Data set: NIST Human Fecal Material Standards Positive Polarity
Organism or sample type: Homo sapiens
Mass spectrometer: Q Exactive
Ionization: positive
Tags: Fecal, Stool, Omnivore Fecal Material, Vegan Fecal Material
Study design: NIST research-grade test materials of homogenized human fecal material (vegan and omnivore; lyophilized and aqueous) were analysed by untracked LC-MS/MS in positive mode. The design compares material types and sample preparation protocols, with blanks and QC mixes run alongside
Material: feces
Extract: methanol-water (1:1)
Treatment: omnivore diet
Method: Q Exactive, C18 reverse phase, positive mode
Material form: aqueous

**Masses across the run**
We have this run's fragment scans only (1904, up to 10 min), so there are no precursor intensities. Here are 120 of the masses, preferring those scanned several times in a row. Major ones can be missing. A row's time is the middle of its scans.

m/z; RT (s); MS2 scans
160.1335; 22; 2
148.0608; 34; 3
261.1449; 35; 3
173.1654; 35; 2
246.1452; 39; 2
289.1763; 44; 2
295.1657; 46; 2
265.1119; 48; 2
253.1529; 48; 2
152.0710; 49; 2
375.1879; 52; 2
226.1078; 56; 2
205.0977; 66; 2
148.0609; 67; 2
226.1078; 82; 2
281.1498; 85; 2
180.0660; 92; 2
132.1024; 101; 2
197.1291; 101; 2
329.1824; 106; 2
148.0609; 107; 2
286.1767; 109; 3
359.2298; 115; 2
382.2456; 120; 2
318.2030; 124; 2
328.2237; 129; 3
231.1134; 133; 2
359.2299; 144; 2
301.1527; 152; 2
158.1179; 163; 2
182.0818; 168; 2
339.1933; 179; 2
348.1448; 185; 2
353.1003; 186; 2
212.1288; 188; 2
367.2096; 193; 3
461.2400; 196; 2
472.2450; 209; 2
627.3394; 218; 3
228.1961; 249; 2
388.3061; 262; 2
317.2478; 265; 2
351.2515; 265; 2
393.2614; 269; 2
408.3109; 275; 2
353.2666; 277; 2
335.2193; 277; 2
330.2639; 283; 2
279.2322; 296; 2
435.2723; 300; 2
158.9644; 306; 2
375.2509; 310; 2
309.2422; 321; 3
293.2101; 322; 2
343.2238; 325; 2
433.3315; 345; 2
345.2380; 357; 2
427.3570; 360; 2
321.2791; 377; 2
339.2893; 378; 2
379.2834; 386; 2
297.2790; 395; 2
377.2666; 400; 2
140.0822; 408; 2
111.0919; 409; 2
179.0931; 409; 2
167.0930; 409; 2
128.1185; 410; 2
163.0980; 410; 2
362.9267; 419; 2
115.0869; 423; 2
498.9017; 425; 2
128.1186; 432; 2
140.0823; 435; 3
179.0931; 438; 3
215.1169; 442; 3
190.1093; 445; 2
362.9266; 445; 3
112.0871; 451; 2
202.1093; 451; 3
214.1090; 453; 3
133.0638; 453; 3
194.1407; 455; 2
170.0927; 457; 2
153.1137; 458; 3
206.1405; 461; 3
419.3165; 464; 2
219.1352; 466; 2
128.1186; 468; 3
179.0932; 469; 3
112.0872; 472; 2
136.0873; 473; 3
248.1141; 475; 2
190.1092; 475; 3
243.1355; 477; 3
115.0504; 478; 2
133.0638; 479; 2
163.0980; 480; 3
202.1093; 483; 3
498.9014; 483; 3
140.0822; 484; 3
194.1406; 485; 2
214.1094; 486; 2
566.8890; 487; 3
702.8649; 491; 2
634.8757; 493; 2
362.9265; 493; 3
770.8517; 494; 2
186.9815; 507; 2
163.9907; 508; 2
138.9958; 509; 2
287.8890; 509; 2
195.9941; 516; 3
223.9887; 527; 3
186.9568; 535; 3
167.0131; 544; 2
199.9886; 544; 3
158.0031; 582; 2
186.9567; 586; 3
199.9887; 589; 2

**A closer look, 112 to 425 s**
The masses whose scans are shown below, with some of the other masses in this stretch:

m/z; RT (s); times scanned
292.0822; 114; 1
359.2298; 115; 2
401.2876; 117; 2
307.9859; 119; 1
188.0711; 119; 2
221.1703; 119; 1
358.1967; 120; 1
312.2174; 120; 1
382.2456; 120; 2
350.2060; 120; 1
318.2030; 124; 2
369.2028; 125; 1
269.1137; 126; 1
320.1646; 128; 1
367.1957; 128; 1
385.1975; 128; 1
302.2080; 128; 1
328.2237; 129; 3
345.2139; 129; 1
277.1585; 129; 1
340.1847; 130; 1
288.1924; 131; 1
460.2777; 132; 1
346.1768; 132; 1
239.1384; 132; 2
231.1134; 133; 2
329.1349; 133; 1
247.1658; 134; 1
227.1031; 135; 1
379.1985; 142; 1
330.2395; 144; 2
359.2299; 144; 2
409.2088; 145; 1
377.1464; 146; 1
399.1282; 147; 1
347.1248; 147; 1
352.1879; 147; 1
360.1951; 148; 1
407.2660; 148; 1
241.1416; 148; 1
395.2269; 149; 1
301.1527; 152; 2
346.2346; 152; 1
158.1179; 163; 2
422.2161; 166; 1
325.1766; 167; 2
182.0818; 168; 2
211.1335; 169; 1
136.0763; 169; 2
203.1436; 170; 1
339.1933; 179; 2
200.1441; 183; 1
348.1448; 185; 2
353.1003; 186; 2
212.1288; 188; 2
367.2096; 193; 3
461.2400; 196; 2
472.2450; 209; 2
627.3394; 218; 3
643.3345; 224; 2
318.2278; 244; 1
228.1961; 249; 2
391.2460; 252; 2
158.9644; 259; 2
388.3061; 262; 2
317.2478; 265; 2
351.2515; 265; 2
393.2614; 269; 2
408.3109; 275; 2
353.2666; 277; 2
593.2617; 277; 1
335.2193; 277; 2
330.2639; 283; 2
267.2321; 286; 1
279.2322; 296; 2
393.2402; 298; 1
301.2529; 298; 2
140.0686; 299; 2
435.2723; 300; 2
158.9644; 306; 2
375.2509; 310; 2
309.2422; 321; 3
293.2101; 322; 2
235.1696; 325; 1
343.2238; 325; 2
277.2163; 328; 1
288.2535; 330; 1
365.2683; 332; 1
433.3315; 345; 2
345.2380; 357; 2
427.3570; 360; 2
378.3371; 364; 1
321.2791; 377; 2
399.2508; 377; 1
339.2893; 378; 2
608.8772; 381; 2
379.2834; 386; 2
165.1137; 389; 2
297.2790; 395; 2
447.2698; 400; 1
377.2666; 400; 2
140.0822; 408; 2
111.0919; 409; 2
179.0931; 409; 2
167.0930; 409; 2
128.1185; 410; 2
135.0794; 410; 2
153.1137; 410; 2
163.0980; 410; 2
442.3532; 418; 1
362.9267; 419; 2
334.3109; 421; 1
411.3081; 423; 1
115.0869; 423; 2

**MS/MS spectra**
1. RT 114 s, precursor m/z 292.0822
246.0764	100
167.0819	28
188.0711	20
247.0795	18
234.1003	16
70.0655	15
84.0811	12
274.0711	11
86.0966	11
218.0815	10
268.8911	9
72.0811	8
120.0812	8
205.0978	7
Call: Composition C14H14NO6+; not identified further. (p = 0.92).
Assigned peaks:
70.0655 C4H8N+
120.0812 C8H10N+
188.0711 C11H10NO2+
218.0815 C12H12NO3+ (C2H2O3 lost)
246.0764 C13H12NO4+ (CH2O2 lost)
274.0711 C14H12NO5+ (H2O lost)

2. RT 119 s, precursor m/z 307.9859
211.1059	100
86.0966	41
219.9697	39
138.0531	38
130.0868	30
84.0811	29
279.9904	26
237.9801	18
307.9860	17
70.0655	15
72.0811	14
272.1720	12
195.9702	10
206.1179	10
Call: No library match. Formula: undetermined. Precursor loses CO to 279.9904. Small ions: 86.0966 C5H12N+, 84.0811 C5H10N+, 72.0811 C4H10N+, 70.0655 C4H8N+.

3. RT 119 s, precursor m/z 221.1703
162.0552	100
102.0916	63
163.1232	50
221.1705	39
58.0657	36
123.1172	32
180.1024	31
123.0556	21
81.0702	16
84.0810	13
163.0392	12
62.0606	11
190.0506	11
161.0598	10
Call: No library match. Formula: undetermined. Small ions: 102.0916 C5H12NO+, 62.0606 C2H8NO+, 58.0657 C3H8N+.

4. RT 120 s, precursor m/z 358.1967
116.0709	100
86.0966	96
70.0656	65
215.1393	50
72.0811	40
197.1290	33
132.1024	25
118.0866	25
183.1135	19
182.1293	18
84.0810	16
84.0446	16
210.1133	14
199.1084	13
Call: C16H28N3O6+; most likely C16H27N3O6 as [M+H]+. No structure assigned. (p = 0.94). Class: Carboxylic acids and derivatives.
Assigned peaks:
70.0656 C4H8N+
72.0811 C4H10N+
84.0446 C4H6NO+
84.0810 C5H10N+
86.0966 C5H12N+
116.0709 C5H10NO2+
118.0866 C5H12NO2+
132.1024 C6H14NO2+
182.1293 C9H16N3O+
183.1135 C9H15N2O2+
197.1290 C10H17N2O2+
199.1084 C9H15N2O3+
210.1133 C11H16NO3+
215.1393 C10H19N2O3+
Possible structures for C16H27N3O6 [M+H]+ (probability):
Glu-Ile-Pro, CCC(C)C(NC(=O)C(N)CCC(=O)O)C(=O)N1CCCC1C(=O)O 23%
Glu-Leu-Pro, CC(C)CC(NC(=O)C(N)CCC(=O)O)C(=O)N1CCCC1C(=O)O 11%
not listed 66%

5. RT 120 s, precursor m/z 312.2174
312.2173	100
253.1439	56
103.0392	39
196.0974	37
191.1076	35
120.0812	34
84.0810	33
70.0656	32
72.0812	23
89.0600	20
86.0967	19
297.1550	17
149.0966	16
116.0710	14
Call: C17H30NO4+; most likely C17H30NO4 as [M]+. No structure assigned. (p = 0.91).
Assigned peaks:
70.0656 C4H8N+
72.0812 C4H10N+
84.0810 C5H10N+
86.0967 C5H12N+
103.0392 C4H7O3+
116.0710 C5H10NO2+
120.0812 C8H10N+
149.0966 C10H13O+
196.0974 C10H14NO3+
253.1439 C14H21O4+ (C3H9N lost)
312.2173 C17H30NO4+ (precursor)

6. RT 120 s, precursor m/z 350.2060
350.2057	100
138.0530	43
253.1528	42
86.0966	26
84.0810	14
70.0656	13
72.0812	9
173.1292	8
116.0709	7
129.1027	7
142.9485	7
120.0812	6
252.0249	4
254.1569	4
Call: C16H29N3NaO4+; most likely C16H29N3O4 as [M+Na]+. No structure assigned. (p = 0.96). Class: Carboxylic acids and derivatives.
Assigned peaks:
70.0656 C4H8N+
72.0812 C4H10N+
84.0810 C5H10N+
86.0966 C5H12N+
116.0709 C5H10NO2+
120.0812 C8H10N+
129.1027 C6H13N2O+
138.0530 C5H9NNaO2+
173.1292 C8H17N2O2+
253.1528 C11H22N2NaO3+ (C5H7NO lost)
350.2057 C16H29N3NaO4+ (precursor)
Possible structures for C16H29N3O4 [M+Na]+ (probability):
Ile-Val-Pro, CCC(C)C(N)C(=O)NC(C(=O)N1CCCC1C(=O)O)C(C)C 4%
Leu-Val-Pro, CC(C)CC(N)C(=O)NC(C(=O)N1CCCC1C(=O)O)C(C)C 3%
Val-Ile-Pro, CCC(C)C(NC(=O)C(N)C(C)C)C(=O)N1CCCC1C(=O)O 3%
not listed 90%

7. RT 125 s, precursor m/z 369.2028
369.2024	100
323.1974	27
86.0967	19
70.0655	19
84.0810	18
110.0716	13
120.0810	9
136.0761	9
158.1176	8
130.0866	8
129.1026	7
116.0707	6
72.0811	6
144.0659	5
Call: Ion formula probably C18H29N2O6+. (p = 0.59).
Assigned peaks:
70.0655 C4H8N+
72.0811 C4H10N+
84.0810 C5H10N+
86.0967 C5H12N+
116.0707 C5H10NO2+
120.0810 C8H10N+
129.1026 C6H13N2O+
130.0866 C6H12NO2+
136.0761 C8H10NO+
144.0659 C6H10NO3+
158.1176 C8H16NO2+
323.1974 C17H27N2O4+ (CH2O2 lost)
369.2024 C18H29N2O6+ (precursor)

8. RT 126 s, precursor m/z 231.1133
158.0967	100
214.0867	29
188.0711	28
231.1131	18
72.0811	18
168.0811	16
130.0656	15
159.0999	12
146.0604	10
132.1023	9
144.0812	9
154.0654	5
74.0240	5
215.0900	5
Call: Tetrahydroharman-3-carboxylic acid, C13H14N2O2, [M+H]+, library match (level 2). SMILES CC1NC(C(=O)O)Cc2c1[nH]c1ccccc21 A positional isomer or stereoisomer could give the same spectrum. Compound class: Alkaloids and derivatives / Harmala alkaloids.
Assigned peaks:
74.0240 C2H4NO2+
130.0656 C9H8N+ indolylmethyl (quinolinium)
144.0812 C10H10N+ (C3H5NO2 lost)
146.0604 C9H8NO+ (C4H7NO lost)
154.0654 C11H8N+ (C2H7NO2 lost)
158.0967 C11H12N+ (C2H3NO2 lost)
168.0811 C12H10N+ (CH5NO2 lost)
188.0711 C11H10NO2+ (C2H5N lost)
214.0867 C13H12NO2+ (NH3 lost)
231.1131 C13H15N2O2+ (precursor)

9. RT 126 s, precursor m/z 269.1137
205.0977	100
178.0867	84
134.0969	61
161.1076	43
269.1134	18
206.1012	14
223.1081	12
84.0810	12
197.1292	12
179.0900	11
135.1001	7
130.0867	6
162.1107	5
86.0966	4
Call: C12H17N2O5+; most likely C12H16N2O5 as [M+H]+. No structure assigned. (p = 0.99). Class: Carboxylic acids and derivatives.
Assigned peaks:
84.0810 C5H10N+
86.0966 C5H12N+
130.0867 C6H12NO2+
134.0969 C9H12N+
161.1076 C10H13N2+
178.0867 C10H12NO2+ (C2H5NO3 lost)
197.1292 C10H17N2O2+ (C2O3 lost)
205.0977 C11H13N2O2+ (CH2O2 + H2O lost)
223.1081 C11H15N2O3+ (CH2O2 lost)
269.1134 C12H17N2O5+ (precursor)
Possible structures for C12H16N2O5 [M+H]+ (probability):
NC(CCCCn1c(C=O)ccc1C(=O)O)C(=O)O (in silico) 18%
not listed 82%

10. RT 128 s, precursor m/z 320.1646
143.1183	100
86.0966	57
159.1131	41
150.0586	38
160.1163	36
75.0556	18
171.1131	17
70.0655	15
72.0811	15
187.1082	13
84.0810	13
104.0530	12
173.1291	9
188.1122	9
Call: C13H26N3O4S+; most likely C13H25N3O4S as [M+H]+. No structure assigned. (p = 0.98).
Assigned peaks:
70.0655 C4H8N+
72.0811 C4H10N+
75.0556 C2H7N2O+
84.0810 C5H10N+
86.0966 C5H12N+
104.0530 C4H10NS+
143.1183 C7H15N2O+
150.0586 C5H12NO2S+
159.1131 C7H15N2O2+
160.1163 C8H18NS+
171.1131 C8H15N2O2+
173.1291 C8H17N2O2+
187.1082 C8H15N2O3+
Possible structures for C13H25N3O4S [M+H]+ (probability):
Gly-Ile-Met, CCC(C)C(NC(=O)CN)C(=O)NC(CCSC)C(=O)O 18%
not listed 82%

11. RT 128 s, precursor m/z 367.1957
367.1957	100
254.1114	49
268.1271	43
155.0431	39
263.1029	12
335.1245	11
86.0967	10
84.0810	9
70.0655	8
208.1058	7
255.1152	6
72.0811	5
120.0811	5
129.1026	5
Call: C15H28N4NaO5+; most likely C15H28N4O5 as [M+Na]+. No structure assigned. (p = 0.96).
Assigned peaks:
70.0655 C4H8N+
72.0811 C4H10N+
84.0810 C5H10N+
86.0967 C5H12N+
120.0811 C8H10N+
129.1026 C6H13N2O+
155.0431 C4H8N2NaO3+
208.1058 C8H15N3NaO2+
254.1114 C9H17N3NaO4+
268.1271 C10H19N3NaO4+ (C5H9NO lost)
367.1957 C15H28N4NaO5+ (precursor)

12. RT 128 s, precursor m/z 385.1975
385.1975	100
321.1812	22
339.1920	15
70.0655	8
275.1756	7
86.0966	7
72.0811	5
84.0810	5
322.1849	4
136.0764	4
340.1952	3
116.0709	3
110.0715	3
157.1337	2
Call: Formula only (level 4): C18H28N2O7, [M+H]+.
Assigned peaks:
70.0655 C4H8N+
72.0811 C4H10N+
84.0810 C5H10N+
86.0966 C5H12N+
116.0709 C5H10NO2+
136.0764 C8H10NO+
157.1337 C8H17N2O+
275.1756 C16H23N2O2+
321.1812 C17H25N2O4+ (CH2O2 + H2O lost)
339.1920 C17H27N2O5+ (CH2O2 lost)
385.1975 C18H29N2O7+ (precursor)

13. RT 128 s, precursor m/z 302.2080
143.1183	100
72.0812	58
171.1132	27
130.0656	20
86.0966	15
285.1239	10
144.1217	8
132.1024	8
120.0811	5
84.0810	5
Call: C14H28N3O4+; most likely C14H27N3O4 as [M+H]+. No structure assigned. (p = 0.98).
Assigned peaks:
72.0812 C4H10N+
84.0810 C5H10N+
86.0966 C5H12N+
120.0811 C8H10N+
130.0656 C9H8N+
132.1024 C6H14NO2+
143.1183 C7H15N2O+
171.1132 C8H15N2O2+
Possible structures for C14H27N3O4 [M+H]+ (probability):
Ala-Val-Ile, CCC(C)C(NC(=O)C(NC(=O)C(C)N)C(C)C)C(=O)O 17%
Ala-Val-Leu, CC(C)CC(NC(=O)C(NC(=O)C(C)N)C(C)C)C(=O)O 12%
not listed 71%

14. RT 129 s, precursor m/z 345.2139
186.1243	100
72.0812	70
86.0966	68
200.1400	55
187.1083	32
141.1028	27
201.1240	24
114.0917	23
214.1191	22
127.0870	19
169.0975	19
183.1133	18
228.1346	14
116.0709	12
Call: Elutes with scan 11, and the two masses fit one molecule, C15H28N4O5, as [M+Na]+ there and [M+H]+ here. So this ion is probably C15H29N4O5+.
Assigned peaks:
72.0812 C4H10N+
86.0966 C5H12N+
114.0917 C6H12NO+
116.0709 C5H10NO2+
127.0870 C6H11N2O+
141.1028 C7H13N2O+
169.0975 C8H13N2O2+
183.1133 C9H15N2O2+
186.1243 C8H16N3O2+
187.1083 C8H15N2O3+
200.1400 C9H18N3O2+
201.1240 C9H17N2O3+
214.1191 C9H16N3O3+
228.1346 C10H18N3O3+

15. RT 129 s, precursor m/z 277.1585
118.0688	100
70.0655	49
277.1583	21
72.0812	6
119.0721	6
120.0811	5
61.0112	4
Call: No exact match. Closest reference: Met-Leu, CSCCC(N)C(=O)NC(CC(C)C)C(=O)O ([M+H]+ 263.1424), shifted by +14.0157 (+CH2). Likely C12H24N2O3S, observed as [M+H]+. Probably one more CH2 (methylated form or homolog); the site is not known. Treat the relationship as a lead only.
Assigned peaks:
61.0112 C2H5S+
70.0655 C4H8N+
118.0688 C5H12NS+
120.0811 C8H10N+
277.1583 C12H25N2O3S+ (precursor)

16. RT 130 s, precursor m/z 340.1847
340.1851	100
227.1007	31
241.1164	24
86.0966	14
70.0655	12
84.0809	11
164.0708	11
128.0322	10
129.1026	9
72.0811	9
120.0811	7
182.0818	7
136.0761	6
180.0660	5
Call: C14H27N3NaO5+; most likely C14H27N3O5 as [M+Na]+. No structure assigned. (p = 0.93).
Assigned peaks:
70.0655 C4H8N+
72.0811 C4H10N+
84.0809 C5H10N+
86.0966 C5H12N+
120.0811 C8H10N+
128.0322 C3H7NNaO3+
129.1026 C6H13N2O+
136.0761 C8H10NO+
164.0708 C9H10NO2+
180.0660 C9H10NO3+
182.0818 C9H12NO3+
227.1007 C8H16N2NaO4+
241.1164 C9H18N2NaO4+ (C5H9NO lost)
340.1851 C14H27N3NaO5+ (precursor)

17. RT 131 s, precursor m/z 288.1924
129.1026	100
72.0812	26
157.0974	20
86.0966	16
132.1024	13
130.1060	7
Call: C13H26N3O4+; most likely C13H25N3O4 as [M+H]+. No structure assigned. (p = 1.00). Class: Carboxylic acids and derivatives.
Assigned peaks:
72.0812 C4H10N+
86.0966 C5H12N+
129.1026 C6H13N2O+
132.1024 C6H14NO2+
157.0974 C7H13N2O2+
Possible structures for C13H25N3O4 [M+H]+ (probability):
Gly-Val-Leu, CC(C)CC(NC(=O)C(NC(=O)CN)C(C)C)C(=O)O 32%
Gly-Val-Ile, CCC(C)C(NC(=O)C(NC(=O)CN)C(C)C)C(=O)O 7%
not listed 61%

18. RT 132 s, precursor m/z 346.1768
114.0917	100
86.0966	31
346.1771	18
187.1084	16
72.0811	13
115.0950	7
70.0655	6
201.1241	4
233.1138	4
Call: Composition C18H24N3O4+; not identified further. (p = 0.92).
Assigned peaks:
70.0655 C4H8N+
72.0811 C4H10N+
86.0966 C5H12N+
114.0917 C6H12NO+
187.1084 C8H15N2O3+
201.1241 C9H17N2O3+
346.1771 C18H24N3O4+ (precursor)

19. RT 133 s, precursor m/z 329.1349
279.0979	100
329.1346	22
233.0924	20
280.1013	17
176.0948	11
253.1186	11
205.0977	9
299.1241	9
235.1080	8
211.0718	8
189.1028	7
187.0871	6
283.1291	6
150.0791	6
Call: C14H21N2O7+; most likely C14H20N2O7 as [M+H]+. No structure assigned. (p = 0.96). Class: Carboxylic acids and derivatives.
Assigned peaks:
176.0948 C10H12N2O+•
187.0871 C11H11N2O+
189.1028 C11H13N2O+
205.0977 C11H13N2O2+
211.0718 C9H11N2O4+
233.0924 C12H13N2O3+
235.1080 C12H15N2O3+ (C2H6O4 lost)
253.1186 C12H17N2O4+ (C2H4O3 lost)
279.0979 C13H15N2O5+
283.1291 C13H19N2O5+ (CH2O2 lost)
299.1241 C13H19N2O6+ (CH2O lost)
329.1346 C14H21N2O7+ (precursor)
Possible structures for C14H20N2O7 [M+H]+ (probability):
CC=C(NC1=C(OC)C(=NCC(=O)O)CC(O)(CO)C1)C(=O)O 21%
COC1=C(NC(C(=O)O)C(C)O)C=C(CO)CC1=NCC(=O)O (in silico) 7%
not listed 72%

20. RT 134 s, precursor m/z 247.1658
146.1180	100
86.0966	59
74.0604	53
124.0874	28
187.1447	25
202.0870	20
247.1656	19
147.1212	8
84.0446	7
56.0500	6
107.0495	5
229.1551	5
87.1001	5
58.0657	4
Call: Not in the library, but it fragments like Thr-Ile (CCC(C)C(NC(=O)C(N)C(C)O)C(=O)O) offset by +14.0157 = +CH2. That gives C11H22N2O4 ([M+H]+). The formula is firmer than the structure.
Assigned peaks:
56.0500 C3H6N+
58.0657 C3H8N+
74.0604 C3H8NO+
84.0446 C4H6NO+
86.0966 C5H12N+
146.1180 C7H16NO2+
187.1447 C9H19N2O2+ (C2H4O2 lost)
229.1551 C11H21N2O3+ (H2O lost)
247.1656 C11H23N2O4+ (precursor)

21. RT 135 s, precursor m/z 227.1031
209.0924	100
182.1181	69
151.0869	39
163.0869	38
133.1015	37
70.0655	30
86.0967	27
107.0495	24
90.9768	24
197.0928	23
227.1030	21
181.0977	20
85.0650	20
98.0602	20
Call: C10H15N2O4+; most likely C10H14N2O4 as [M+H]+. No structure assigned. (p = 0.92).
Assigned peaks:
70.0655 C4H8N+
85.0650 C5H9O+
86.0967 C5H12N+
98.0602 C5H8NO+
107.0495 C7H7O+
151.0869 C8H11N2O+ (C2H4O3 lost)
163.0869 C9H11N2O+ (CH2O2 + H2O lost)
181.0977 C9H13N2O2+ (CH2O2 lost)
197.0928 C9H13N2O3+ (CH2O lost)
209.0924 C10H13N2O3+ (H2O lost)
227.1030 C10H15N2O4+ (precursor)
Possible structures for C10H14N2O4 [M+H]+ (probability):
Cyclo(Pro-Glu), O=C(O)CCC1NC(=O)C2CCCN2C1=O 21%
O=C(O)CCC1=NCC(CCC(=O)O)=NC1 14%
Pelopurin B, O=C1N2CCCC2(O)C(=O)N2CCCC12O 5%
O=C(O)Cc1nc(CCO)cnc1CCO (in silico) 3%
not listed 57%

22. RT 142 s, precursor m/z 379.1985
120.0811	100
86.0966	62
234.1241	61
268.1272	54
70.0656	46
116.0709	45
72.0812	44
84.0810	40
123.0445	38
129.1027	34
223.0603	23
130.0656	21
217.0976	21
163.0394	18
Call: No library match. Formula candidates: C18H27N4O5+, score 0.15. Small ions: 130.0656 C9H8N+, 129.1027 C6H13N2O+, 123.0445 C7H7O2+, 120.0811 C8H10N+, 116.0709 C5H10NO2+, 86.0966 C5H12N+, 84.0810 C5H10N+, 72.0812 C4H10N+, 70.0656 C4H8N+.

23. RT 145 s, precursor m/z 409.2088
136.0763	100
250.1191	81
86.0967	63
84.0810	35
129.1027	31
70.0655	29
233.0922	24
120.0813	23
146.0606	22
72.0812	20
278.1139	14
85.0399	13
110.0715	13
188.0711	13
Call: C19H29N4O6+; most likely C19H28N4O6 as [M+H]+. No structure assigned. (p = 0.99). Class: Polypeptides.
Assigned peaks:
70.0655 C4H8N+
72.0812 C4H10N+
84.0810 C5H10N+
85.0399 C3H5N2O+
86.0967 C5H12N+
110.0715 C5H8N3+
120.0813 C8H10N+
129.1027 C6H13N2O+
136.0763 C8H10NO+
146.0606 C9H8NO+
188.0711 C11H10NO2+
233.0922 C12H13N2O3+
250.1191 C12H16N3O3+
278.1139 C13H16N3O4+
Possible structures for C19H28N4O6 [M+H]+ (probability):
Asn-Tyr-Ile, CCC(C)C(NC(=O)C(Cc1ccc(O)cc1)NC(=O)C(N)CC(N)=O)C(=O)O 10%
Asn-Tyr-Leu, CC(C)CC(NC(=O)C(Cc1ccc(O)cc1)NC(=O)C(N)CC(N)=O)C(=O)O 7%
not listed 83%

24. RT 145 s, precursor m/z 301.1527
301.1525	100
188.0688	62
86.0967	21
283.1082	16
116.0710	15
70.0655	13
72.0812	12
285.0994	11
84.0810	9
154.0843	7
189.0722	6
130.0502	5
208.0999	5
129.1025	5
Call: [M+Na]+ of C15H22N2O3; a weak lead is H-Leu-Phe-OH, CC(C)CC(N)C(=O)NC(Cc1ccccc1)C(=O)O or something close to it. (p = 0.51). Class: Carboxylic acids and derivatives.
Assigned peaks:
70.0655 C4H8N+
72.0812 C4H10N+
84.0810 C5H10N+
86.0967 C5H12N+
116.0710 C5H10NO2+
129.1025 C6H13N2O+
130.0502 C5H8NO3+
154.0843 C6H13NNaO2+
188.0688 C9H11NNaO2+
301.1525 C15H22N2NaO3+ (precursor)

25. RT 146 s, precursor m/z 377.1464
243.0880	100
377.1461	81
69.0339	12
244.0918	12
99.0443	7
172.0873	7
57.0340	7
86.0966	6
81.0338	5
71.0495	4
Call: Riboflavin, C17H20N4O6, [M+H]+, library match (level 2). SMILES Cc1cc2nc3c(O)nc(=O)nc-3n(CC(O)C(O)C(O)CO)c2cc1C Isomers are not excluded. Class: Organoheterocyclic compounds / Pteridines and derivatives.
Assigned peaks:
57.0340 C3H5O+
69.0339 C4H5O+
71.0495 C4H7O+
81.0338 C5H5O+
99.0443 C5H7O2+
172.0873 C10H10N3+
243.0880 C12H11N4O2+ from *n1c2nc(=O)nc(O)c-2nc2cc(C)c(C)cc21
377.1461 C17H21N4O6+ (precursor)

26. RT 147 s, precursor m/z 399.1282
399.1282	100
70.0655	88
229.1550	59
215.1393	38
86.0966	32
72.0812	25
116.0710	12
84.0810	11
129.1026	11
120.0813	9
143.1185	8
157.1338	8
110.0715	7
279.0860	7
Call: Appears at about the same time as scan 25, and together they fit one molecule, C17H20N4O6, as [M+H]+ there and [M+Na]+ here. [M+Na]+ of C17H20N4O6, probably Riboflavin, Cc1cc2nc3c(=O)[nH]c(=O)nc-3n(CC(O)C(O)C(O)CO)c2cc1C. Another ion of the same compound would help confirm this. (p = 0.77).
Assigned peaks:
70.0655 C4H8N+
72.0812 C4H10N+
84.0810 C5H10N+
86.0966 C5H12N+
110.0715 C5H8N3+
116.0710 C5H10NO2+
120.0813 C8H10N+
129.1026 C6H13N2O+
143.1185 C7H15N2O+
399.1282 C17H20N4NaO6+ (precursor)

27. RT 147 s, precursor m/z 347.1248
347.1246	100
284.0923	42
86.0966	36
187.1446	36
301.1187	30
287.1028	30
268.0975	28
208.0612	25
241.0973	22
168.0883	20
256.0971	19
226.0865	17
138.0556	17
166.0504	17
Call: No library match. Formula candidates: C17H19N2O6+, score 0.87. The first would be C17H18N2O6 as [M+H]+. Under C17H19N2O6+: fragments: 301.1187 C16H17N2O4+, 287.1028 C15H15N2O4+, 284.0923 C16H14NO4+, 268.0975 C16H14NO3+, 256.0971 C15H14NO3+, 241.0973 C14H13N2O2+, 226.0865 C14H12NO2+, 208.0612 C10H10NO4+, 166.0504 C8H8NO3+, 138.0556 C7H8NO2+, 86.0966 C5H12N+. Precursor loses CH2O2 to 301.1187, C2H4O2 to 287.1028.

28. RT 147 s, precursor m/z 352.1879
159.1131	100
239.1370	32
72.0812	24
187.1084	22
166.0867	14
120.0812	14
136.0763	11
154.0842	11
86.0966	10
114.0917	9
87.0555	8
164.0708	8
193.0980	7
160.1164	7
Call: [M+H]+ of C17H25N3O5; a weak lead is Ser-Val-Phe, CC(C)C(NC(=O)C(N)CO)C(=O)NC(Cc1ccccc1)C(=O)O or something close to it. (p = 0.52). Class: Polypeptides.
Assigned peaks:
72.0812 C4H10N+
86.0966 C5H12N+
87.0555 C3H7N2O+
114.0917 C6H12NO+
120.0812 C8H10N+
136.0763 C8H10NO+
159.1131 C7H15N2O2+
164.0708 C9H10NO2+
166.0867 C9H12NO2+
187.1084 C8H15N2O3+
193.0980 C10H13N2O2+
Possible structures for C17H25N3O5 [M+H]+ (probability):
Ser-Val-Phe, CC(C)C(NC(=O)C(N)CO)C(=O)NC(Cc1ccccc1)C(=O)O 41%
not listed 59%

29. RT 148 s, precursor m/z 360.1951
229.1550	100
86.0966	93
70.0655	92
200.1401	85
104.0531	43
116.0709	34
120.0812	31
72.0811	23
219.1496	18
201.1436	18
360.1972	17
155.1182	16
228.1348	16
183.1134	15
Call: [M+H]+ of C16H29N3O4S; a weak lead is Met-Pro-Ile, CCC(C)C(NC(=O)C1CCCN1C(=O)C(N)CCSC)C(=O)O or something close to it. (p = 0.51).
Assigned peaks:
70.0655 C4H8N+
72.0811 C4H10N+
86.0966 C5H12N+
104.0531 C4H10NS+
116.0709 C5H10NO2+
120.0812 C8H10N+
155.1182 C8H15N2O+
183.1134 C9H15N2O2+
200.1401 C9H18N3O2+
219.1496 C13H19N2O+
228.1348 C10H18N3O3+
229.1550 C11H21N2O3+
360.1972 C16H30N3O4S+ (precursor)
Possible structures for C16H29N3O4S [M+H]+ (probability):
Met-Pro-Ile, CCC(C)C(NC(=O)C1CCCN1C(=O)C(N)CCSC)C(=O)O 23%
not listed 77%

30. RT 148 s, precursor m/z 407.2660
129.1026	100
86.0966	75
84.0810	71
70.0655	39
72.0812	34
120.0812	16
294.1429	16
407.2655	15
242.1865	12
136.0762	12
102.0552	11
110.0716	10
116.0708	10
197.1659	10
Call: C21H35N4O4+; most likely C21H34N4O4 as [M+H]+. No structure assigned. (p = 0.95). Class: Polypeptides.
Assigned peaks:
70.0655 C4H8N+
72.0812 C4H10N+
84.0810 C5H10N+
86.0966 C5H12N+
102.0552 C4H8NO2+
110.0716 C5H8N3+
116.0708 C5H10NO2+
120.0812 C8H10N+
129.1026 C6H13N2O+
136.0762 C8H10NO+
197.1659 C11H21N2O+
242.1865 C12H24N3O2+
407.2655 C21H35N4O4+ (precursor)
Possible structures for C21H34N4O4 [M+H]+ (probability):
Lys-Leu-Phe, CC(C)CC(NC(=O)C(N)CCCCN)C(=O)NC(Cc1ccccc1)C(=O)O 17%
Lys-Ile-Phe, CCC(C)C(NC(=O)C(N)CCCCN)C(=O)NC(Cc1ccccc1)C(=O)O 12%
Leu-Lys-Phe, CC(C)CC(N)C(=O)NC(CCCCN)C(=O)NC(Cc1ccccc1)C(=O)O 5%
not listed 66%

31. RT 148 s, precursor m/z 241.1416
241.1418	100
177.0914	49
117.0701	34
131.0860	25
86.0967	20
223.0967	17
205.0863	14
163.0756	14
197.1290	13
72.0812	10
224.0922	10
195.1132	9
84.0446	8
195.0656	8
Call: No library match. Formula: undetermined. Small ions: 86.0967 C5H12N+, 72.0812 C4H10N+.

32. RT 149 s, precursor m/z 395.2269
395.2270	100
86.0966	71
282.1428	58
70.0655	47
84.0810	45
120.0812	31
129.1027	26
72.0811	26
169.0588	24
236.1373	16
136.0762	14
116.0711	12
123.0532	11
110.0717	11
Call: Ion formula probably C17H32N4NaO5+. (p = 0.69).
Assigned peaks:
70.0655 C4H8N+
72.0811 C4H10N+
84.0810 C5H10N+
86.0966 C5H12N+
110.0717 C5H8N3+
116.0711 C5H10NO2+
120.0812 C8H10N+
123.0532 C4H8N2NaO+
129.1027 C6H13N2O+
136.0762 C8H10NO+
169.0588 C5H10N2NaO3+
236.1373 C10H19N3NaO2+
282.1428 C11H21N3NaO4+
395.2270 C17H32N4NaO5+ (precursor)

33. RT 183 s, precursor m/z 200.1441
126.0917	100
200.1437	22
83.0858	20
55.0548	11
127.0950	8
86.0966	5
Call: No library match. Formula: undetermined. Small ions: 55.0548 C4H7+.

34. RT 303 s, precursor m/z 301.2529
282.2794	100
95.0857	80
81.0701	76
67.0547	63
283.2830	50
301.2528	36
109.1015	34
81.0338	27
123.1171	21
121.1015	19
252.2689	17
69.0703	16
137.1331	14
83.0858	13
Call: Composition C21H33O+; not identified further. (p = 0.99).
Assigned peaks:
67.0547 C5H7+
69.0703 C5H9+
81.0338 C5H5O+
81.0701 C6H9+
83.0858 C6H11+
95.0857 C7H11+
109.1015 C8H13+
121.1015 C9H13+
123.1171 C9H15+
137.1331 C10H17+
301.2528 C21H33O+ (precursor)

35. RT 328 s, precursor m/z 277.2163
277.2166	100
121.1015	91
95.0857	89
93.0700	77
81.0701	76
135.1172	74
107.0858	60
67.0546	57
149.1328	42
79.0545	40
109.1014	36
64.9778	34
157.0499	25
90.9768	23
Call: Composition C18H29O2+; not identified further. (p = 1.00).
Assigned peaks:
67.0546 C5H7+
79.0545 C6H7+
81.0701 C6H9+
93.0700 C7H9+
95.0857 C7H11+
107.0858 C8H11+
109.1014 C8H13+
121.1015 C9H13+
135.1172 C10H15+
149.1328 C11H17+
277.2166 C18H29O2+ (precursor)

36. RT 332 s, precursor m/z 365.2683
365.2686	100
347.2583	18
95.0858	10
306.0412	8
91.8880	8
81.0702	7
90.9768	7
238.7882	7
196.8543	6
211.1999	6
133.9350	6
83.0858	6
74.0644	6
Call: Ion formula probably C22H37O4+.

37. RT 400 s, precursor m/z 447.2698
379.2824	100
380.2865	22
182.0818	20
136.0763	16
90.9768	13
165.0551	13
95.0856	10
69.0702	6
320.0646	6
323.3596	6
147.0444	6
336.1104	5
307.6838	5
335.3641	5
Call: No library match. Formula candidates: C21H39N2O8+, score 0.09. Small ions: 136.0763 C8H10NO+, 95.0856 C7H11+, 69.0702 C5H9+.

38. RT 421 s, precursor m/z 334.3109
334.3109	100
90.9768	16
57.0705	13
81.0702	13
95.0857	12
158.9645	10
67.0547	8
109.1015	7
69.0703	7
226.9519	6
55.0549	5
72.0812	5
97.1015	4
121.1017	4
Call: Composition C22H40NO+; not identified further. (p = 1.00). Class: Fatty Acyls.
Assigned peaks:
55.0549 C4H7+
57.0705 C4H9+
67.0547 C5H7+
69.0703 C5H9+
72.0812 C4H10N+
81.0702 C6H9+
95.0857 C7H11+
97.1015 C7H13+
109.1015 C8H13+
121.1017 C9H13+
334.3109 C22H40NO+ (precursor)

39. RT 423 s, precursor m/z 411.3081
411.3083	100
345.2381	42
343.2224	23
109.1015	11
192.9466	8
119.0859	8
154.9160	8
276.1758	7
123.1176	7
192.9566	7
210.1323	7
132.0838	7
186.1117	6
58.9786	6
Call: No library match. Formula: undetermined. Small ions: 123.1176 C9H15+, 119.0859 C9H11+, 109.1015 C8H13+.

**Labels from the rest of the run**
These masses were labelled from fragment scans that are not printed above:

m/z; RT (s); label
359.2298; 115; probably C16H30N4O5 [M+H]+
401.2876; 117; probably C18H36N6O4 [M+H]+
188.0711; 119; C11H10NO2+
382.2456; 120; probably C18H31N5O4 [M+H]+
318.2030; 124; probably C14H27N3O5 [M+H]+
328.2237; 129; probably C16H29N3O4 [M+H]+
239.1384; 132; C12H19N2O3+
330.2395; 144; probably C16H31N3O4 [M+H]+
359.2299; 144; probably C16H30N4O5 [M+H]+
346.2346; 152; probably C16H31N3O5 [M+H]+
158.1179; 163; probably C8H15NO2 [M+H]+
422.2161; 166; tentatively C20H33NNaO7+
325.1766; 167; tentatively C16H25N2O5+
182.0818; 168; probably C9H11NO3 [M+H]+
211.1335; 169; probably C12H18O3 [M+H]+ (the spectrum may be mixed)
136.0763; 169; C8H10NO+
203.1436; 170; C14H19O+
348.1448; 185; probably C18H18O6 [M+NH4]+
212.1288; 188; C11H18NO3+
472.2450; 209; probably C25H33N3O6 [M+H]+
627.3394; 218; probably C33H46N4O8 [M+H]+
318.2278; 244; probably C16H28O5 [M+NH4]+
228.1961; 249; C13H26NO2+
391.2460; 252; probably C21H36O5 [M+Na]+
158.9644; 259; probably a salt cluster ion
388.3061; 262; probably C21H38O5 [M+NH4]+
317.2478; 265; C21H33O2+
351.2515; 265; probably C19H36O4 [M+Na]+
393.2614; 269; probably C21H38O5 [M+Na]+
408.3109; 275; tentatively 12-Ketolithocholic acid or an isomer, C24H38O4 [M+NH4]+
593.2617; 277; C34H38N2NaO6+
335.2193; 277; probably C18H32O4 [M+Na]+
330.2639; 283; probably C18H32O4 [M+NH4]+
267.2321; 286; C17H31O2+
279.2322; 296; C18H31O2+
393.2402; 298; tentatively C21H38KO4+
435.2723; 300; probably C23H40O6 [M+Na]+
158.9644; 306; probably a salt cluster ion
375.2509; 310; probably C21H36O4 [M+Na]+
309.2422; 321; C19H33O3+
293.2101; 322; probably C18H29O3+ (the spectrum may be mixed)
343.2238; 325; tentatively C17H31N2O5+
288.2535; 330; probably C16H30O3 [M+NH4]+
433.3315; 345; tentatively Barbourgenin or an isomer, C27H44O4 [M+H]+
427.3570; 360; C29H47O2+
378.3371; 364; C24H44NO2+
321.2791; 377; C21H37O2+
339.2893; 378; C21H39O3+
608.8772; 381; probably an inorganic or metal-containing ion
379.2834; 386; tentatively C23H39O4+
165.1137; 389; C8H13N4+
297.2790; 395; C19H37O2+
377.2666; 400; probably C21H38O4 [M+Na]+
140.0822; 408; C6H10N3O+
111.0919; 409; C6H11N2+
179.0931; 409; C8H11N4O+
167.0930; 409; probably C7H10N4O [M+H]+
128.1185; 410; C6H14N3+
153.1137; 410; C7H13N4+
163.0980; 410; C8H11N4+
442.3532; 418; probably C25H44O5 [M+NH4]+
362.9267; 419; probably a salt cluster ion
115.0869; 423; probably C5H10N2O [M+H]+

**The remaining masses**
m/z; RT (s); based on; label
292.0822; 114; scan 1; C14H14NO6+
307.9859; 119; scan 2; unknown
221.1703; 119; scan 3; unknown
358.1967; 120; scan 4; probably C16H27N3O6 [M+H]+
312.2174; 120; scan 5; probably C17H30NO4 [M]+
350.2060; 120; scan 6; probably C16H29N3O4 [M+Na]+
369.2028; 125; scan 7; tentatively C18H29N2O6+
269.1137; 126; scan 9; probably C12H16N2O5 [M+H]+
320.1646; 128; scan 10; probably C13H25N3O4S [M+H]+
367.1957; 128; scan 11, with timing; probably [M+Na]+ of the molecule that gives 345.2139 (C15H28N4O5)
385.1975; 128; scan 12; probably C18H28N2O7 [M+H]+
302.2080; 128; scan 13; probably C14H27N3O4 [M+H]+
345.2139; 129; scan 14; probably C15H28N4O5 [M+H]+
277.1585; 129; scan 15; probably C12H24N2O3S [M+H]+
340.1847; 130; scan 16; probably C14H27N3O5 [M+Na]+
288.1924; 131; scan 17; probably C13H25N3O4 [M+H]+
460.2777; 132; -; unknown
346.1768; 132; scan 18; C18H24N3O4+
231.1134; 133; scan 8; putatively Tetrahydroharman-3-carboxylic acid, C13H14N2O2 [M+H]+
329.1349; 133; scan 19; probably C14H20N2O7 [M+H]+
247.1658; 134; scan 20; probably C11H22N2O4 [M+H]+
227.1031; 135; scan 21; probably C10H14N2O4 [M+H]+
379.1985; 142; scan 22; unknown
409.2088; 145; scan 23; probably C19H28N4O6 [M+H]+
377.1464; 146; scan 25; putatively Riboflavin, C17H20N4O6 [M+H]+
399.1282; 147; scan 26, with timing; probably [M+Na]+ of the molecule that gives 377.1464 (putatively Riboflavin)
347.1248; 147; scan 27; unknown
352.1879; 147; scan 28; tentatively Ser-Val-Phe or an isomer, C17H25N3O5 [M+H]+
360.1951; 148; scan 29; tentatively Met-Pro-Ile or an isomer, C16H29N3O4S [M+H]+
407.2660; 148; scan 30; probably C21H34N4O4 [M+H]+
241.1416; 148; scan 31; unknown
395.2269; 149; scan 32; tentatively C17H32N4NaO5+
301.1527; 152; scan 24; tentatively H-Leu-Phe-OH or an isomer, C15H22N2O3 [M+Na]+
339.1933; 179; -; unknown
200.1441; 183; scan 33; unknown
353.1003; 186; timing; probably [M+Na]+ of the molecule that gives 348.1448 (C18H18O6)
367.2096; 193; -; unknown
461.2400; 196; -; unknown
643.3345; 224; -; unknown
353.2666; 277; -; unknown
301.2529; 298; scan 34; C21H33O+
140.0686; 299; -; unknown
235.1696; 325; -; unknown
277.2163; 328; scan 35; C18H29O2+
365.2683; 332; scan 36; tentatively C22H37O4+
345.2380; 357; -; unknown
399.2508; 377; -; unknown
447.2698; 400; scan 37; unknown
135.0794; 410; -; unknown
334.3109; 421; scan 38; C22H40NO+
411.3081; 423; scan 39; unknown

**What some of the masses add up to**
- At 129 s, 2 masses probably come from one molecule, C15H28N4O5: 345.2139 [M+H]+ and 367.1957 [M+Na]+.
- At 146 s, 2 masses probably come from one molecule, putatively Riboflavin (C17H20N4O6): 377.1464 [M+H]+ and 399.1282 [M+Na]+.
- At 185 s, 2 masses probably come from one molecule, C18H18O6: 348.1448 [M+NH4]+ and 353.1003 [M+Na]+.